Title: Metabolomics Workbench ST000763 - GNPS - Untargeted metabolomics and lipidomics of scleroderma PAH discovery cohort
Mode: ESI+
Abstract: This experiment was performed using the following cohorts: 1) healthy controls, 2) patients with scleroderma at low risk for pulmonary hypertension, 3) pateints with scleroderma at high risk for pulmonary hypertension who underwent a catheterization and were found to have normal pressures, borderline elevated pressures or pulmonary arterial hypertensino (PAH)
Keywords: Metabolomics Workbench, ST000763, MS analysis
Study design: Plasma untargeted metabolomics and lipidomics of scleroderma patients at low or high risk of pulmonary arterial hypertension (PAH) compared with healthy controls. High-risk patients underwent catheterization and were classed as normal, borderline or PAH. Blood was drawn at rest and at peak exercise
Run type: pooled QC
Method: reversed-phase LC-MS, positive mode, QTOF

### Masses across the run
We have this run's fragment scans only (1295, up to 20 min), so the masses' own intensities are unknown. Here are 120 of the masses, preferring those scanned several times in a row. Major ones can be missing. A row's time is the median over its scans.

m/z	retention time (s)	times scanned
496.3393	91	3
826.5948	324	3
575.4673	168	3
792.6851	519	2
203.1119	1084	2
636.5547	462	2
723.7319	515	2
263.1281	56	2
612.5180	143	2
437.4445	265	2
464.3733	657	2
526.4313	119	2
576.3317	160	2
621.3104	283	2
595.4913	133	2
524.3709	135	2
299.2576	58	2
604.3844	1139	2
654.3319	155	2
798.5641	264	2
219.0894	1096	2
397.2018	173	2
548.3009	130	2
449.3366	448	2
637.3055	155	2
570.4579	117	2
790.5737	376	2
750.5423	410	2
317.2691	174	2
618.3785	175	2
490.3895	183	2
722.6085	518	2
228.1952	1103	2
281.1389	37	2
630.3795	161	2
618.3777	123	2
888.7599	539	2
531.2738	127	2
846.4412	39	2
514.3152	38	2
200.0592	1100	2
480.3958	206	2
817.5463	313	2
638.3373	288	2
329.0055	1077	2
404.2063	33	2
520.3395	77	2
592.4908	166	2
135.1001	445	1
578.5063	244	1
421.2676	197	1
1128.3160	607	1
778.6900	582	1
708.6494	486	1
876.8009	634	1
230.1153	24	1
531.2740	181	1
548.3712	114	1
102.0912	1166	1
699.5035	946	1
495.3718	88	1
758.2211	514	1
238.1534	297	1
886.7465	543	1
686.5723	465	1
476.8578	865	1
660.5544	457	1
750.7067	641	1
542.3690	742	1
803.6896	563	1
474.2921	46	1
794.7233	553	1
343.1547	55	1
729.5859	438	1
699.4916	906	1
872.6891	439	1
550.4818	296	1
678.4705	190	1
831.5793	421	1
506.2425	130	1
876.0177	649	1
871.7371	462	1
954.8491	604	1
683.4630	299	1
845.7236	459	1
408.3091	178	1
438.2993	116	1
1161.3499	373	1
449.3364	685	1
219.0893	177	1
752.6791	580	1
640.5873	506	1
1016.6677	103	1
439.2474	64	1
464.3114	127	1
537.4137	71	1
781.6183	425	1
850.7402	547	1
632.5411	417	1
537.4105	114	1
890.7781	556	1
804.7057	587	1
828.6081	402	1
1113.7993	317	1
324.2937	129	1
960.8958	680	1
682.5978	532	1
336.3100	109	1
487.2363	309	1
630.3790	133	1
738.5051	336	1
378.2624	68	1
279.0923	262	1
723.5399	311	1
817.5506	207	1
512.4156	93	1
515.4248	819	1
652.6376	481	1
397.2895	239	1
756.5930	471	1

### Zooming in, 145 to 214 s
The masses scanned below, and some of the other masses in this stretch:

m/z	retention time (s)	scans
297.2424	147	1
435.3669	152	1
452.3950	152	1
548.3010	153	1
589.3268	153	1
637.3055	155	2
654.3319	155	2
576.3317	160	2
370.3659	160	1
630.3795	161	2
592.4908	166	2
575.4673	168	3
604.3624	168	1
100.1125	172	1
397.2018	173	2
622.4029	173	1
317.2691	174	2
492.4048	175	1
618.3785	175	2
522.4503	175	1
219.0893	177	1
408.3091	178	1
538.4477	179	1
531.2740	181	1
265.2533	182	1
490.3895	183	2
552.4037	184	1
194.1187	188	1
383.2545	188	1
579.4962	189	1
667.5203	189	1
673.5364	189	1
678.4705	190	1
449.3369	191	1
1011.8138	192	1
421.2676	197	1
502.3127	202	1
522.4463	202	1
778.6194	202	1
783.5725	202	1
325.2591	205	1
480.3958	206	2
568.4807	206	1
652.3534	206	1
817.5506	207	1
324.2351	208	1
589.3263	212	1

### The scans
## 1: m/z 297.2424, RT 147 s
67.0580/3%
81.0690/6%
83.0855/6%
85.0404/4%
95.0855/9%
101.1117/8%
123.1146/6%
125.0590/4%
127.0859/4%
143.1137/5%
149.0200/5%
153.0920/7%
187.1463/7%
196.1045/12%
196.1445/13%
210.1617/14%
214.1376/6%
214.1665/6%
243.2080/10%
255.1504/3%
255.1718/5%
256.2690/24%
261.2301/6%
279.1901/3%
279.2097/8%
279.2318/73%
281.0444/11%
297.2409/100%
Precursor loses H2O to 279.2318. Low-mass fragments fit 153.0920 C9H13O2+, 95.0855 C7H11+, 85.0404 C3H5N2O+, 83.0855 C6H11+.

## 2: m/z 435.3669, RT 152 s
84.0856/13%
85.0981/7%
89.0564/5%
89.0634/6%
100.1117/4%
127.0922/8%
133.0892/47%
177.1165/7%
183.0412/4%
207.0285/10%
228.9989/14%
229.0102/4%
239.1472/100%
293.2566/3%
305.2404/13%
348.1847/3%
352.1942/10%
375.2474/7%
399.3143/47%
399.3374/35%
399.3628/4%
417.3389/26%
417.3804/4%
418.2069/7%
Ion formula probably C24H51O6+. This scan alone may not settle the call.

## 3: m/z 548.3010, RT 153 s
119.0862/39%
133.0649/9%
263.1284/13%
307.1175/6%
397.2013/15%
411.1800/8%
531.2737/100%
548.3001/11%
Likely formula C33H38O6 ([M+NH4]+, ion C33H42NO6+). Confidence 0.90.
Annotated peaks: 119.0862 = C9H11+; 133.0649 = C9H9O+; 263.1284 = C15H19O4+; 307.1175 = C16H19O6+; 397.2013 = C24H29O5+; 411.1800 = C24H27O6+; 531.2737 = C33H39O6+; 548.3001 = C33H42NO6+ (precursor)

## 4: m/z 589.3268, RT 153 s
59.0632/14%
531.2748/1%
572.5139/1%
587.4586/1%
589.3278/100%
Ion formula probably C35H45N2O6+. This ion alone may not settle the call.

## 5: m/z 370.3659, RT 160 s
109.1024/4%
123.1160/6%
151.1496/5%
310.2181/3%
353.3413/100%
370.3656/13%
Candidate ion formulas, none certain: C23H48NO2+, score 0.65. The first would be C23H47NO2 as [M+H]+. Under C23H48NO2+: assigned ions: 353.3413 C23H45O2+, 109.1024 C8H13+. Precursor loses NH3 to 353.3413.

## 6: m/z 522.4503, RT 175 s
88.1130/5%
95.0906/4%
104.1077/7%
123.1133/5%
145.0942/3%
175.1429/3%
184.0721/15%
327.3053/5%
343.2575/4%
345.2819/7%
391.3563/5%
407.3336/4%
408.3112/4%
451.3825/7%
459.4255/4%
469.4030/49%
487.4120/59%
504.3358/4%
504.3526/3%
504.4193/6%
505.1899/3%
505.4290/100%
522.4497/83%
Low-mass fragments fit 104.1077 C5H14NO+, 88.1130 C5H14N+.

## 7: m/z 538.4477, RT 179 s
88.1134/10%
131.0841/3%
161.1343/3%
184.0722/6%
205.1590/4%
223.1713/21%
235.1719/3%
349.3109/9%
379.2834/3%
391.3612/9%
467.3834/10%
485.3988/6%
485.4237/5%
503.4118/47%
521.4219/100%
Precursor loses NH3 to 521.4219, H2O + NH3 to 503.4118.

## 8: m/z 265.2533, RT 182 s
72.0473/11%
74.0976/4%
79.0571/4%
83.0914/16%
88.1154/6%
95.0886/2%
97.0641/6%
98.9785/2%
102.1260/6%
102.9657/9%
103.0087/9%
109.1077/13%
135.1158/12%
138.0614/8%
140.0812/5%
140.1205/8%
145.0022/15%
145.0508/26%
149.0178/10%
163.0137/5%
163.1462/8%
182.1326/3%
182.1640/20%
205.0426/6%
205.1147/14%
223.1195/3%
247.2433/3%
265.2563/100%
Precursor loses H2O to 247.2433.

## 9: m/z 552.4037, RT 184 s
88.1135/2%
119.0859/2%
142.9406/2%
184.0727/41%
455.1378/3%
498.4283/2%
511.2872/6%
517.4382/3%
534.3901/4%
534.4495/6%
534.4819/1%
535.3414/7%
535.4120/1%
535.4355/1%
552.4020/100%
Likely formula C28H58NO7P ([M+H]+, ion C28H59NO7P+). Confidence 0.91. Class: Glycerophospholipids.
Annotated peaks: 119.0859 = C9H11+; 184.0727 = C5H15NO4P+; 534.3901 = C28H57NO6P+; 552.4020 = C28H59NO7P+ (precursor)
Candidates for C28H58NO7P [M+H]+, with the chance of each: CC(C)CCCCCCCCCCCCCC(C)CC(=O)OCC(O)COP(=O)([O-])OCC[N+](C)(C)C (12%); CCCCCCCCCCCCCCCCOC(C)(C)C(COP(=O)([O-])OCC[N+](C)(C)C)OC(C)=O (4%); none of these (84%)

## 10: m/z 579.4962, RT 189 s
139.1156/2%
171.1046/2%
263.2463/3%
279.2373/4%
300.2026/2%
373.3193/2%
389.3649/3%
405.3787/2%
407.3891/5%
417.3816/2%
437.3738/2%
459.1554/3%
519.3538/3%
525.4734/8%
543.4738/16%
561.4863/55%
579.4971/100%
Ion formula probably C36H67O5+. This scan alone may not settle the call. Confidence 0.65.
Annotated peaks: 389.3649 = C23H49O4+; 407.3891 = C27H51O2+; 561.4863 = C36H65O4+; 579.4971 = C36H67O5+ (precursor)

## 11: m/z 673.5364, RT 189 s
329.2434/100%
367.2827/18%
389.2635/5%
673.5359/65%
Candidate ion formulas, none certain: C37H73N2O8+, score 0.36.

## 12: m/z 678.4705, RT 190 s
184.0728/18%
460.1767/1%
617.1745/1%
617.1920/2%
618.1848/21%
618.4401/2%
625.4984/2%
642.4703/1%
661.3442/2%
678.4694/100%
Ion formula probably C35H69NO9P+.

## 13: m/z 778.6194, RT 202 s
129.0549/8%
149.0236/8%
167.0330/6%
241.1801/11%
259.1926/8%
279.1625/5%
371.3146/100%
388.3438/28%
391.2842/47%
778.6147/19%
Ion formula probably C46H84NO8+. This ion alone may not settle the call. Confidence 0.72.
Annotated peaks: 129.0549 = C6H9O3+; 149.0236 = C8H5O3+; 241.1801 = C14H25O3+; 371.3146 = C22H43O4+; 388.3438 = C22H46NO4+; 391.2842 = C24H39O4+; 778.6147 = C46H84NO8+ (precursor)

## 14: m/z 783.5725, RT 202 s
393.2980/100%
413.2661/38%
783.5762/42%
Likely formula C46H80O8 ([M+Na]+, ion C46H80NaO8+). Confidence 0.73.
Annotated peaks: 393.2980 = C22H42NaO4+; 413.2661 = C24H38NaO4+; 783.5762 = C46H80NaO8+ (precursor)
Candidates for C46H80O8 [M+Na]+, with the chance of each: CC(CCC(=O)O)C1CCC2C3C(O)CC4CC(OC(=O)CCCCCCCCCCCCCCCCCCCCC(=O)O)CCC4(C)C3CC(O)C12C (in silico) (13%); none of these (87%)

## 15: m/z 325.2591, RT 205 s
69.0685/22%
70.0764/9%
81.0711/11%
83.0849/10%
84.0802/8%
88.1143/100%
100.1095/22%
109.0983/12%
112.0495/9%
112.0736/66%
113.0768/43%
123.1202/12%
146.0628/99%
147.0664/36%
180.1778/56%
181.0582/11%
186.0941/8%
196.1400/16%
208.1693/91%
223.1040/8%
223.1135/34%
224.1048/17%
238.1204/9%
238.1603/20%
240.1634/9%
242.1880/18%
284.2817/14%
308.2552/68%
Low-mass fragments fit 84.0802 C5H10N+, 83.0849 C6H11+.

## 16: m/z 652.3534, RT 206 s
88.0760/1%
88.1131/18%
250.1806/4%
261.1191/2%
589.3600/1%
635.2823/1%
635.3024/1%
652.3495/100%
Low-mass fragments fit 88.1131 C5H14N+, 88.0760 C4H10NO+.

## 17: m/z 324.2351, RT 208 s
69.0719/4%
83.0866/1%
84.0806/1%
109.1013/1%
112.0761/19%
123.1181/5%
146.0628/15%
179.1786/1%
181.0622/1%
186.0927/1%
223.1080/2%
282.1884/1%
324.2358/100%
Low-mass fragments fit 112.0761 C6H10NO+, 109.1013 C8H13+, 83.0866 C6H11+.

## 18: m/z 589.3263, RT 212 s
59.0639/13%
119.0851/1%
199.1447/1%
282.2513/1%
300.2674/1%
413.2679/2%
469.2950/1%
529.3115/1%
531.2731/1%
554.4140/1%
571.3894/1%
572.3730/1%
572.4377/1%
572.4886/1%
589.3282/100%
Ion formula probably C35H45N2O6+. This ion alone may not settle the call.

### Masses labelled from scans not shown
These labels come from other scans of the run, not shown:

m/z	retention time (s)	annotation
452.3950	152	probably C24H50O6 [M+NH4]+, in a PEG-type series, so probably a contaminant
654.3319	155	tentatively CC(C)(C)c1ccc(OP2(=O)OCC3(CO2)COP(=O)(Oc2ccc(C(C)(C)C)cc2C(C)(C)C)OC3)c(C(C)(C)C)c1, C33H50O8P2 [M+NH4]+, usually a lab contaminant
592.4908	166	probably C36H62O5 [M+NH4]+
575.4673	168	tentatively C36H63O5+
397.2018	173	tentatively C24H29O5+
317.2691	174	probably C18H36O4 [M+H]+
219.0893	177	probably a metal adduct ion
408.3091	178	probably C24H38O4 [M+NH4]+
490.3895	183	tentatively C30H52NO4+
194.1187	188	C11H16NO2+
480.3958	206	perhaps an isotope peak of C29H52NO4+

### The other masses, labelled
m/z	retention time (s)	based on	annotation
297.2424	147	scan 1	unknown
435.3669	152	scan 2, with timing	probably [M+H]+ of the molecule that gives 452.3950 (C24H50O6), in a PEG-type series, so probably a contaminant
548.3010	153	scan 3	probably C33H38O6 [M+NH4]+
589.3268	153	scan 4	tentatively C35H45N2O6+
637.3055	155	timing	probably [M+H]+ of the molecule that gives 654.3319 (C33H50O8P2), usually a lab contaminant
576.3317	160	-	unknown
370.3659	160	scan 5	unknown
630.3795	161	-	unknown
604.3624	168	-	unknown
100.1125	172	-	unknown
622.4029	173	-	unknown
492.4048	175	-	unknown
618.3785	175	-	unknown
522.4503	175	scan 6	unknown
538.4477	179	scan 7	unknown
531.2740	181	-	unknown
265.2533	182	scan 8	unknown
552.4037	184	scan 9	probably C28H58NO7P [M+H]+
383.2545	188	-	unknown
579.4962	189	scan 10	tentatively C36H67O5+
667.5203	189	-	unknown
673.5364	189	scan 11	unknown
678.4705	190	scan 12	tentatively C35H69NO9P+
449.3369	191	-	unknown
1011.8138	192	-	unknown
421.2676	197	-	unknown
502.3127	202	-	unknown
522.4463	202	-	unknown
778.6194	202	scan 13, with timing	probably [M+NH4]+ of the molecule that gives 783.5725 (C46H80O8)
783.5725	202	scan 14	probably C46H80O8 [M+Na]+
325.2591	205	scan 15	unknown
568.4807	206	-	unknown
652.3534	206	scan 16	unknown
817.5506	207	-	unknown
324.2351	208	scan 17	unknown
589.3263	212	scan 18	tentatively C35H45N2O6+

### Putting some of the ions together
- At 152 s, 2 masses probably come from one molecule, C24H50O6, in a PEG-type series, so probably a contaminant: 452.3950 [M+NH4]+ and 435.3669 [M+H]+.
- At 155 s, 2 masses probably come from one molecule, tentatively CC(C)(C)c1ccc(OP2(=O)OCC3(CO2)COP(=O)(Oc2ccc(C(C)(C)C)cc2C(C)(C)C)OC3)c(C(C)(C)C)c1 (C33H50O8P2), usually a lab contaminant: 654.3319 [M+NH4]+ and 637.3055 [M+H]+.
- At 202 s, 2 masses probably come from one molecule, C46H80O8: 783.5725 [M+Na]+ and 778.6194 [M+NH4]+.